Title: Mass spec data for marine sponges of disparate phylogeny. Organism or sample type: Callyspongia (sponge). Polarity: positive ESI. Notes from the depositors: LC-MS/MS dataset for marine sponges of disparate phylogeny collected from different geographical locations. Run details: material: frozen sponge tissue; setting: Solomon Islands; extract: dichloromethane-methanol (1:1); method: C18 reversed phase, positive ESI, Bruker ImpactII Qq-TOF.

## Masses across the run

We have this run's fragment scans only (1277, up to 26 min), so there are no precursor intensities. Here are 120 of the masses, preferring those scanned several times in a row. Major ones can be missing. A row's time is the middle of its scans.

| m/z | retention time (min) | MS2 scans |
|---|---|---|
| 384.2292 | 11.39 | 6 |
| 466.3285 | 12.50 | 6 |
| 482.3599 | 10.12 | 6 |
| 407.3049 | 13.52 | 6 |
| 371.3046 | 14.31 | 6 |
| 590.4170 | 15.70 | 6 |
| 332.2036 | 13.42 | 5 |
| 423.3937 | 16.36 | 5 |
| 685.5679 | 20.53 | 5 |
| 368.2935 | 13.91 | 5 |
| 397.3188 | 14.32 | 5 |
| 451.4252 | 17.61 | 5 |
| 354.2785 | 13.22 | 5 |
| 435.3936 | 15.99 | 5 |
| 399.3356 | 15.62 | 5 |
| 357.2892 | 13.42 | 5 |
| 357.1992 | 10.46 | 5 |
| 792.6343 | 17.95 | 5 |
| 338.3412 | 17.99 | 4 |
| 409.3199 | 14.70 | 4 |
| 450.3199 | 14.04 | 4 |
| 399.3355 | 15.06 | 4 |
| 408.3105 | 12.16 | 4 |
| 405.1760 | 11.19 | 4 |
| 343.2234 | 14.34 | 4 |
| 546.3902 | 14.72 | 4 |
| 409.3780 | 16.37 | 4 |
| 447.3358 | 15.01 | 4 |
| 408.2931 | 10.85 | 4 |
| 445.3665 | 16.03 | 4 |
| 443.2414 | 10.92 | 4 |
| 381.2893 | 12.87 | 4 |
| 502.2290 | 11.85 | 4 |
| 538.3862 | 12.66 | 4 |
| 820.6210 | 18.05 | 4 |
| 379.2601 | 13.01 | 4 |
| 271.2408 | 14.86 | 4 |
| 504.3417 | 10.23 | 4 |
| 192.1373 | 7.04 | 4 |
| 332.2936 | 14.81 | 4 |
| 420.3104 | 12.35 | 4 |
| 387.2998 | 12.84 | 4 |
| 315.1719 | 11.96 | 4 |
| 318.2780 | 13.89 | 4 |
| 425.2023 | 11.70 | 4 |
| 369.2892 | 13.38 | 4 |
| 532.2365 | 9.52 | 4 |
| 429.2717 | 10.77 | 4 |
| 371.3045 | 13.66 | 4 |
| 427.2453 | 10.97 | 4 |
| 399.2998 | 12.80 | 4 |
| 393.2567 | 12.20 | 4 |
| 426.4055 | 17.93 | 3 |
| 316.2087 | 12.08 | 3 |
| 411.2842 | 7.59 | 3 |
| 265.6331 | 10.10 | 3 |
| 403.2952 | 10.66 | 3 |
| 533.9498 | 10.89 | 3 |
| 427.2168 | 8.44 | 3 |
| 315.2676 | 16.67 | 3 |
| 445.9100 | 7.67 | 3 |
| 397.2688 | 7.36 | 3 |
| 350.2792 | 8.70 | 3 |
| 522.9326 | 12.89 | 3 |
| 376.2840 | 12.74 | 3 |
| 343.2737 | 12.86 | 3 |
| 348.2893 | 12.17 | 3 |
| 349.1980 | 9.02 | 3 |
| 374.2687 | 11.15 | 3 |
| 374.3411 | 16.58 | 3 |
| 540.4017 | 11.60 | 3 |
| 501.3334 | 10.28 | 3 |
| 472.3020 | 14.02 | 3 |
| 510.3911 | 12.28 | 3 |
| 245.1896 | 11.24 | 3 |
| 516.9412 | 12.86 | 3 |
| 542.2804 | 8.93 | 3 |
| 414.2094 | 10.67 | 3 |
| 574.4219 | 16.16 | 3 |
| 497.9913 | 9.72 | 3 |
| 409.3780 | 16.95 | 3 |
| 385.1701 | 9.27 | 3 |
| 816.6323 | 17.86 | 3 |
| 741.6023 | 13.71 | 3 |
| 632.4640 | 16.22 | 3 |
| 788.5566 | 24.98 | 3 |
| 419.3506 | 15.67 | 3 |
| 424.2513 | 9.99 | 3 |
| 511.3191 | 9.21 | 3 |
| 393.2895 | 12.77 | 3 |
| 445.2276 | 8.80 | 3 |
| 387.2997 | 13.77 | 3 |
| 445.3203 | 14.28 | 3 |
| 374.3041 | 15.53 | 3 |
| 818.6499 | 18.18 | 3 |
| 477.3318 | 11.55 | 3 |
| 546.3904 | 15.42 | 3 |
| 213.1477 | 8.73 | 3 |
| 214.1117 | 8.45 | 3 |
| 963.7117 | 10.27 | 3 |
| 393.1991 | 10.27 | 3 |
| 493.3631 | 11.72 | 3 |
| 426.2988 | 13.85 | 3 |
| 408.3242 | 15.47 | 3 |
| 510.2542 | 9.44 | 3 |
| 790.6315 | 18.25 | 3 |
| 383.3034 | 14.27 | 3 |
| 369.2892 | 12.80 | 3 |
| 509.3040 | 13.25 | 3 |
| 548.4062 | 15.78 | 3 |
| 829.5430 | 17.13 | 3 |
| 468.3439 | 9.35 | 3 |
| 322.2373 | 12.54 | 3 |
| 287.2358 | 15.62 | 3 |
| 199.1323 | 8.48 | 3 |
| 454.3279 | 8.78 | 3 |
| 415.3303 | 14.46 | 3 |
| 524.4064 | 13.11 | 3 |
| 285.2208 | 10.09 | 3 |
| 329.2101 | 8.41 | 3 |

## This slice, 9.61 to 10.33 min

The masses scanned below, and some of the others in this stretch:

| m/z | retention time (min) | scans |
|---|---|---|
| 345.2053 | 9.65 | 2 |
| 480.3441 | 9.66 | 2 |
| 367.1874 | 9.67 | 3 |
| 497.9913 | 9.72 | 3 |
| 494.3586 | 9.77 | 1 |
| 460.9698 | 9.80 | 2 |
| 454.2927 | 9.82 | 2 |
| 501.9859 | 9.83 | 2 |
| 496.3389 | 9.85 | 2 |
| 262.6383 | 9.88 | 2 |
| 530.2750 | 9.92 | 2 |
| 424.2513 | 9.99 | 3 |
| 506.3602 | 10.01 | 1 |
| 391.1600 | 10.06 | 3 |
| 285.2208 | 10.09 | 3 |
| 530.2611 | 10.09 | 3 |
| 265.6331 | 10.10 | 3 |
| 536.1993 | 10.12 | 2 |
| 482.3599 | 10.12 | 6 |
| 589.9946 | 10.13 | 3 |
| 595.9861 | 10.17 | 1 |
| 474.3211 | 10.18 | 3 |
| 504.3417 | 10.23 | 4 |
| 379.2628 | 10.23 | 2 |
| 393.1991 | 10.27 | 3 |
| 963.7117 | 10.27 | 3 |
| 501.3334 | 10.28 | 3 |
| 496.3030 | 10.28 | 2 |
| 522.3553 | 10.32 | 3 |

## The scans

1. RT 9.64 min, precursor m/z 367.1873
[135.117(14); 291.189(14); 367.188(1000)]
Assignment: Ion formula C21H28NaO4+; adduct and structure open. Another ion of the same compound would help confirm this.

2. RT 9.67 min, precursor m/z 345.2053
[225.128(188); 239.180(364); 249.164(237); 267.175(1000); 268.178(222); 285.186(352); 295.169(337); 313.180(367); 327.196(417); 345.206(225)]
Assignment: Ion formula C21H29O4+; adduct and structure open.
Annotated peaks:
- 345.206 precursor
- 327.196 C21H27O3+ (loss of H2O)
- 313.180 C20H25O3+ (loss of CH4O)
- 295.169 C20H23O2+
- 285.186 C19H25O2+ (loss of C2H4O2)
- 267.175 C19H23O+ (loss of C2H6O3)
- 249.164 C19H21+
- 239.180 C18H23+
- 225.128 C16H17O+
Chance of each structure:
- 10% C=C1C(=O)C23CCC4C5(C)CCCC4(OC5=O)C2(C)CCC1(OC)C3 as [M+H]+
- 7% lobophytolide B, C=C1C(=O)OC2CC(C)=CCCC(C)=CCCC(C(=O)OC)=CCC12 as [M+H]+
- 5% C=C1CC23CC1CCC2C12CCC(O)C(C)(C(=O)C1)C2C3C(=O)OC as [M+H]+
- 4% Microeunicellol B, C=C1CCC(C(C)C)C2C=C(C(=O)OC)CCC=C(C(=O)O)C(O)CC12 as [M+H-H2O]+
- 74% other

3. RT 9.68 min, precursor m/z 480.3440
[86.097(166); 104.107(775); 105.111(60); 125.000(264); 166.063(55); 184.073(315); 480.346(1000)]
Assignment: Ion formula C24H51NO6P+; adduct and structure open. Likely class: Glycerophospholipids.
Annotated peaks:
- 480.346 precursor
- 184.073 C5H15NO4P+
- 125.000 C2H6O4P+
- 104.107 C5H14NO+
- 86.097 C5H12N+

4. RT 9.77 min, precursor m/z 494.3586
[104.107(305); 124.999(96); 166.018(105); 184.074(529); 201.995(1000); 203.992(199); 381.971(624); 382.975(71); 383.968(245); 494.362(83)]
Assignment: Tentative composition C25H53NO6P+.

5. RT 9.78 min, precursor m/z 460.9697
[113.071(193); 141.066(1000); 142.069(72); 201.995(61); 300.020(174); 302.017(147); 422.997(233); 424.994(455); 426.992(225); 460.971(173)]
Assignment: Mass differences fit HCl to 424.994. Fragments with one fitting formula: 113.071 C5H9N2O+. Formula: undetermined. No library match.

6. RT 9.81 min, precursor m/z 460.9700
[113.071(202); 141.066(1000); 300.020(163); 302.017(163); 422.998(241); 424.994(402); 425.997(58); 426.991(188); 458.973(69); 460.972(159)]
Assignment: Mass differences fit HCl to 424.994. Fragments with one fitting formula: 113.071 C5H9N2O+. Formula: undetermined. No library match.

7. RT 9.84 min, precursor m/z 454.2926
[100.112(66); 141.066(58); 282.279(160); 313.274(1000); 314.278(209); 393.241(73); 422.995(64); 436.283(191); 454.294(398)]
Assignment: Level 3: LPE 16:0 | C21H44NO7P | [M+H]+.
Annotated peaks:
- 454.294 precursor
- 436.283 C21H43NO6P+ (loss of H2O)
- 393.241 C19H38O6P+ (loss of C2H7NO)
- 313.274 C19H37O3+
- 282.279 C18H36NO+
- 141.066 C4H14O3P+
- 100.112 C6H14N+

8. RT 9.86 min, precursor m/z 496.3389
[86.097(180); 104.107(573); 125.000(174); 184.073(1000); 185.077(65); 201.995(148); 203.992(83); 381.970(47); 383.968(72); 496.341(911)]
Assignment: Lipid: LPC 16:0 (C24H50NO7P, [M+H]+).
Annotated peaks:
- 496.341 precursor
- 184.073 C5H15NO4P+
- 125.000 C2H6O4P+
- 104.107 C5H14NO+
- 86.097 C5H12N+

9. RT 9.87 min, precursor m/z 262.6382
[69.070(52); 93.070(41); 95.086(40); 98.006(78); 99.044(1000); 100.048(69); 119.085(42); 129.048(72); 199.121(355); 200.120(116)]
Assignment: Formula: undetermined. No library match.

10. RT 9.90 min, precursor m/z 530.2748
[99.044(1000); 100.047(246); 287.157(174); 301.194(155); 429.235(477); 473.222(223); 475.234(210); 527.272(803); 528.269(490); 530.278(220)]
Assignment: Fragments with one fitting formula: 99.044 C5H7O2+. Formula: undetermined. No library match.

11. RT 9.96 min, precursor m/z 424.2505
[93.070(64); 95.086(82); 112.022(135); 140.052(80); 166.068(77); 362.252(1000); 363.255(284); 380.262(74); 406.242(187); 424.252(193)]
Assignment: Ranked ion formulas (unconfirmed): C23H38NO4S+ 0.76. Assuming C23H38NO4S+: fragments: 380.262 C22H38NO2S+, 362.252 C22H36NOS+, 166.068 C9H12NS+, 140.052 C7H10NS+, 112.022 C5H6NS+, 95.086 C7H11+, 93.070 C7H9+. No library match.

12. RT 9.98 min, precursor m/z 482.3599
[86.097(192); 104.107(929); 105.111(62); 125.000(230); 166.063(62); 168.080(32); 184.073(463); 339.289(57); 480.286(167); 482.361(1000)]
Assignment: Tentatively the lipid LPC O-16:0 (C24H52NO6P, [M+H]+).
Annotated peaks:
- 482.361 precursor
- 339.289 C21H39O3+
- 184.073 C5H15NO4P+
- 166.063 C5H13NO3P+
- 125.000 C2H6O4P+
- 104.107 C5H14NO+
- 86.097 C5H12N+

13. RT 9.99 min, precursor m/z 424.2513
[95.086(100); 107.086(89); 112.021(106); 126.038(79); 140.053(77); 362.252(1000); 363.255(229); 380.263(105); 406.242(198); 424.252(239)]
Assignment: Ranked ion formulas (unconfirmed): C19H38NO9+ 0.74. Assuming C19H38NO9+: fragments: 406.242 C19H36NO8+, 380.263 C18H38NO7+, 362.252 C18H36NO6+, 107.086 C8H11+, 95.086 C7H11+. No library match.

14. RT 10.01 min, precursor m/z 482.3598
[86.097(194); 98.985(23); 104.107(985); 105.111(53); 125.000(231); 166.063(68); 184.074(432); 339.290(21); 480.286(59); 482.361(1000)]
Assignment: LPC O-16:0, C24H52NO6P, [M+H]+ (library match). (ether lysophosphatidylcholine).
Annotated peaks:
- 482.361 precursor
- 184.074 C5H15NO4P+
- 166.063 C5H13NO3P+
- 125.000 C2H6O4P+
- 104.107 C5H14NO+
- 98.985 H4O4P+
- 86.097 C5H12N+

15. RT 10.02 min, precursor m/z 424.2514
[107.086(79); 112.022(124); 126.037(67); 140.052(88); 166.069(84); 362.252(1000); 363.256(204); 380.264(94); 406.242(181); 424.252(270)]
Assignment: Mass differences fit H2O to 406.242. Ranked ion formulas (unconfirmed): C19H38NO9+ 0.78. Assuming C19H38NO9+: assigned product ions: 406.242 C19H36NO8+, 380.264 C18H38NO7+, 362.252 C18H36NO6+, 107.086 C8H11+. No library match.

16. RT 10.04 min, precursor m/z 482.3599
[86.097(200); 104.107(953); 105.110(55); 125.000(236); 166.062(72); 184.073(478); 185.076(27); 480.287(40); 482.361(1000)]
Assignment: LPC O-16:0, C24H52NO6P, [M+H]+ (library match). Belongs to ether lysophosphatidylcholine.
Annotated peaks:
- 482.361 precursor
- 184.073 C5H15NO4P+
- 166.062 C5H13NO3P+
- 125.000 C2H6O4P+
- 104.107 C5H14NO+
- 86.097 C5H12N+

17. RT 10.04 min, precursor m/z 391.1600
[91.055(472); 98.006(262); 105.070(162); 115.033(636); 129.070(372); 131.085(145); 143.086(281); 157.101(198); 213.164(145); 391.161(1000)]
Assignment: Ion C21H28ClN2OS+, likely [M+H]+ of C21H27ClN2OS; structure open.
Annotated peaks:
- 391.161 precursor
- 213.164 C16H21+
- 157.101 C12H13+
- 143.086 C11H11+
- 131.085 C10H11+
- 129.070 C10H9+
- 115.033 C4H7N2S+
- 105.070 C8H9+
- 98.006 C4H4NS+
- 91.055 C7H7+

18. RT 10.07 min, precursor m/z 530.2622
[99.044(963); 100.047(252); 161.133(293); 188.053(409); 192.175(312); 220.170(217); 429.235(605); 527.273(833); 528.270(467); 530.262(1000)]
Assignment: Fragments with one fitting formula: 161.133 C12H17+, 99.044 C5H7O2+. Formula: undetermined. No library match.

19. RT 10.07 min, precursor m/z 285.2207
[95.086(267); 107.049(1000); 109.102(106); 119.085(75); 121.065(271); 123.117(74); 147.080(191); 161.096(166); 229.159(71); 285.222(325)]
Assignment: Ion formula C20H29O+; adduct and structure open.
Annotated peaks:
- 285.222 precursor
- 229.159 C16H21O+ (loss of C4H8)
- 161.096 C11H13O+
- 147.080 C10H11O+
- 123.117 C9H15+
- 121.065 C8H9O+
- 119.085 C9H11+
- 109.102 C8H13+
- 107.049 C7H7O+
- 95.086 C7H11+

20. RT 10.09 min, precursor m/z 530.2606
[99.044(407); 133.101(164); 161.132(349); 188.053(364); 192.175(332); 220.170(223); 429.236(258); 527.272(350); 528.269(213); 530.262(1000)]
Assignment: Fragments with one fitting formula: 161.132 C12H17+, 133.101 C10H13+, 99.044 C5H7O2+. Formula: undetermined. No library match.

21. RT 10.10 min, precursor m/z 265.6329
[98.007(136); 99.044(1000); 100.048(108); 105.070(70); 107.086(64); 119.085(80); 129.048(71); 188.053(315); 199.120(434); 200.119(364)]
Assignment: Formula: undetermined. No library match.

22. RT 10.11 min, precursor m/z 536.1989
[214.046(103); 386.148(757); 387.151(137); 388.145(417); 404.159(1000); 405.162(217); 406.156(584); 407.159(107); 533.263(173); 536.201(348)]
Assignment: Mass differences fit C5H8O4 to 404.159. Ranked ion formulas (unconfirmed): C26H31N3NaO8+ 0.22. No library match.

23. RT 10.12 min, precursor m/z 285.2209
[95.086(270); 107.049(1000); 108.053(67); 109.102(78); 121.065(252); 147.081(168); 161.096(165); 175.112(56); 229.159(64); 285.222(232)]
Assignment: Ion formula C20H29O+; adduct and structure open.
Annotated peaks:
- 285.222 precursor
- 229.159 C16H21O+ (loss of C4H8)
- 175.112 C12H15O+
- 161.096 C11H13O+
- 147.081 C10H11O+
- 121.065 C8H9O+
- 109.102 C8H13+
- 107.049 C7H7O+
- 95.086 C7H11+

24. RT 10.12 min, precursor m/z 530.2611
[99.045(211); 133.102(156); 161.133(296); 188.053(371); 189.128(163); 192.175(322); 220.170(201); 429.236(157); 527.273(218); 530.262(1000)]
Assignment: Fragments with one fitting formula: 161.133 C12H17+. Formula: undetermined. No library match.

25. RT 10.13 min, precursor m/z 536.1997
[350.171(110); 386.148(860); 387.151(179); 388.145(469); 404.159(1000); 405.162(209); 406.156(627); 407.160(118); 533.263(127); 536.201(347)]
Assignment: Mass differences fit C5H8O4 to 404.159. Ranked ion formulas (unconfirmed): C26H31N3NaO8+ 0.09. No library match.

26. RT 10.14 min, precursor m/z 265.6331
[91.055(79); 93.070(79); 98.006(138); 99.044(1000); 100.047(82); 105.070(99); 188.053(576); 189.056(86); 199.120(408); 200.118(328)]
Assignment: Formula: undetermined. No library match.

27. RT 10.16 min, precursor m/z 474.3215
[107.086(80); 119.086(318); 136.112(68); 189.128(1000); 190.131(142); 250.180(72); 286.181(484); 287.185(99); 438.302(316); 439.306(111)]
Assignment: Ion formula C28H44NO5+; adduct and structure open.
Annotated peaks:
- 286.181 C18H24NO2+
- 250.180 C15H24NO2+
- 189.128 C13H17O+
- 136.112 C9H14N+
- 119.086 C9H11+
- 107.086 C8H11+

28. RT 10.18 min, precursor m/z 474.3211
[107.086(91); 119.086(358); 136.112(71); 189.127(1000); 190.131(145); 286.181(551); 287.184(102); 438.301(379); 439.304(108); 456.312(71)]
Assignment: Ion formula C28H44NO5+; adduct and structure open.
Annotated peaks:
- 456.312 C28H42NO4+ (loss of H2O)
- 438.301 C28H40NO3+ (loss of 2 H2O)
- 286.181 C18H24NO2+
- 189.127 C13H17O+
- 136.112 C9H14N+
- 119.086 C9H11+
- 107.086 C8H11+

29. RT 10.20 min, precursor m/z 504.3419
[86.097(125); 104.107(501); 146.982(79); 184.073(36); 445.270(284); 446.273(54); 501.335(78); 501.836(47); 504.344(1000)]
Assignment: Tentatively the lipid LPC O-16:0 (C24H52NO6P, [M+Na]+).
Annotated peaks:
- 504.344 precursor
- 146.982 C2H5NaO4P+
- 104.107 C5H14NO+
- 86.097 C5H12N+

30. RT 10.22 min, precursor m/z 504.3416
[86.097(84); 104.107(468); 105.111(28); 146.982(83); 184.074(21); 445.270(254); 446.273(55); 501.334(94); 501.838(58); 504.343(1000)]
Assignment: Tentatively the lipid LPC O-16:0 (C24H52NO6P, [M+Na]+).
Annotated peaks:
- 445.270 C21H43NaO6P+ (loss of C3H9N)
- 104.107 C5H14NO+
- 86.097 C5H12N+

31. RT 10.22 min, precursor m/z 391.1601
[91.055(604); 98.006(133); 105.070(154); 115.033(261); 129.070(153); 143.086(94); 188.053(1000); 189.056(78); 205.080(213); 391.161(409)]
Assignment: Tentative composition C21H28ClN2OS+.
Annotated peaks:
- 391.161 precursor
- 188.053 C11H10NS+
- 143.086 C11H11+
- 129.070 C10H9+
- 115.033 C4H7N2S+
- 105.070 C8H9+
- 98.006 C4H4NS+
- 91.055 C7H7+

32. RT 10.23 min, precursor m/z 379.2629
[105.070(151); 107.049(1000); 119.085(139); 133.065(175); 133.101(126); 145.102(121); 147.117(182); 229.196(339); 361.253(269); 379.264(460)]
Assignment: Tentative composition C26H35O2+.
Annotated peaks:
- 379.264 precursor
- 361.253 C26H33O+ (loss of H2O)
- 147.117 C11H15+
- 133.101 C10H13+
- 133.065 C9H9O+
- 119.085 C9H11+
- 107.049 C7H7O+
- 105.070 C8H9+

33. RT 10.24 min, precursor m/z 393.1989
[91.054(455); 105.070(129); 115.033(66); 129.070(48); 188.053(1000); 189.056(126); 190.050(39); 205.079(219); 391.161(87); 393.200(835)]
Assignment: Tentative composition C24H29N2OS+.
Annotated peaks:
- 393.200 precursor
- 205.079 C11H13N2S+
- 188.053 C11H10NS+
- 129.070 C10H9+
- 115.033 C4H7N2S+
- 105.070 C8H9+
- 91.054 C7H7+

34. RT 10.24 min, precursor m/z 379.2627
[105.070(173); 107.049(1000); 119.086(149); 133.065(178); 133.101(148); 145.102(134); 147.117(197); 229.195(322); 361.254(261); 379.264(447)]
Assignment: Tentative composition C26H35O2+.
Annotated peaks:
- 379.264 precursor
- 229.195 C17H25+
- 147.117 C11H15+
- 145.102 C11H13+
- 133.101 C10H13+
- 133.065 C9H9O+
- 119.086 C9H11+
- 107.049 C7H7O+
- 105.070 C8H9+

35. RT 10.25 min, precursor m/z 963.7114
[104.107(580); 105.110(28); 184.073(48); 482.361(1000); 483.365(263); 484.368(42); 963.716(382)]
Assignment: Elutes with scan 29, and together they fit one molecule, C24H52NO6P, as [M+Na]+ there and [2M+H]+ here. So this ion is probably C48H105N2O12P2+.
Annotated peaks:
- 963.716 precursor
- 184.073 C5H15NO4P+
- 104.107 C5H14NO+

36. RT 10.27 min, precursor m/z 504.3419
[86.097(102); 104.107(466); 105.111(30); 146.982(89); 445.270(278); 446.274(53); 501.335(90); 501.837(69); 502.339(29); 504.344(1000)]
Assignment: Probably LPC O-16:0, C24H52NO6P, as [M+Na]+. Another ion of the same compound would help confirm this.
Annotated peaks:
- 146.982 C2H5NaO4P+
- 104.107 C5H14NO+
- 86.097 C5H12N+

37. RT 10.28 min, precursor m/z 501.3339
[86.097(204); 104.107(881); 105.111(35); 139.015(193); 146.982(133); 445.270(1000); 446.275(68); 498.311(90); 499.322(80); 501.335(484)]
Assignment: Mass differences fit C4H8 to 445.270. Fragments with one fitting formula: 104.107 C5H14NO+, 86.097 C5H12N+. Commonly read as 104.107 (choline), 86.097 (leucine or isoleucine immonium), though other structures fit. Formula: undetermined. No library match.

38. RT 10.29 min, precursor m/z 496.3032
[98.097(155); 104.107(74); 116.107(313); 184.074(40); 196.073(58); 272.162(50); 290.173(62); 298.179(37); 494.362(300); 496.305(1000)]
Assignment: Ion C28H43NNaO5+, likely [M+Na]+ of C28H43NO5; structure open. This scan alone may not settle the call.
Annotated peaks:
- 496.305 precursor
- 298.179 C19H24NO2+
- 196.073 C11H11NNaO+
- 116.107 C6H14NO+
- 104.107 C5H14NO+
- 98.097 C6H12N+

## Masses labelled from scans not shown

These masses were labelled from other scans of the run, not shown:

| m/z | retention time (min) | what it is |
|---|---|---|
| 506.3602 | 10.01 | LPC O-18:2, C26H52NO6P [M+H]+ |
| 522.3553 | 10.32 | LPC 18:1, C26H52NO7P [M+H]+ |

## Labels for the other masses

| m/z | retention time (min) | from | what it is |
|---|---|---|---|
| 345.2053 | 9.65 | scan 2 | C21H29O4+ |
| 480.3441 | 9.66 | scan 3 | C24H51NO6P+ |
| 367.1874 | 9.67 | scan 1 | probably C21H28NaO4+ |
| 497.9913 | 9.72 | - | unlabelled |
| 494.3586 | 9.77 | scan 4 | tentatively C25H53NO6P+ |
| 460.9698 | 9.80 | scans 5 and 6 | unlabelled |
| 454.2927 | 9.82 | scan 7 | LPE 16:0, C21H44NO7P [M+H]+ |
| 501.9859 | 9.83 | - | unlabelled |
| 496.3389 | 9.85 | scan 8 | LPC 16:0, C24H50NO7P [M+H]+ |
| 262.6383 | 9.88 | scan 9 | unlabelled |
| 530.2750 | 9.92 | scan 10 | unlabelled |
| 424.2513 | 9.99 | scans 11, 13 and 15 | unlabelled |
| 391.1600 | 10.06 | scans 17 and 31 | probably C21H27ClN2OS [M+H]+ |
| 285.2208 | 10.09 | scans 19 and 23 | C20H29O+ |
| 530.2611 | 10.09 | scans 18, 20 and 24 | unlabelled |
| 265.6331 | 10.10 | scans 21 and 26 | unlabelled |
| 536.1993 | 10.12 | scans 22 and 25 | unlabelled |
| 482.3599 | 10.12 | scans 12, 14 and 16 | putatively LPC O-16:0, C24H52NO6P [M+H]+ |
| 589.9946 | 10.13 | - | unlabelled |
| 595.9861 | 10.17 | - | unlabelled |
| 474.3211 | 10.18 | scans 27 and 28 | C28H44NO5+ |
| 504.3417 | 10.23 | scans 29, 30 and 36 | likely LPC O-16:0, C24H52NO6P [M+Na]+ |
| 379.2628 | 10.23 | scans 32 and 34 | tentatively C26H35O2+ |
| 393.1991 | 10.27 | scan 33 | tentatively C24H29N2OS+ |
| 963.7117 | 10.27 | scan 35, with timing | probably [2M+H]+ of the molecule that gives 504.3417 (likely LPC O-16:0) |
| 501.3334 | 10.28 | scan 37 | unlabelled |
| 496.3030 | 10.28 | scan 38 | probably C28H43NO5 [M+Na]+ |

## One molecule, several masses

- At 10.23 min, 2 masses probably come from one molecule, likely LPC O-16:0 (C24H52NO6P): 504.3417 [M+Na]+ and 963.7117 [2M+H]+.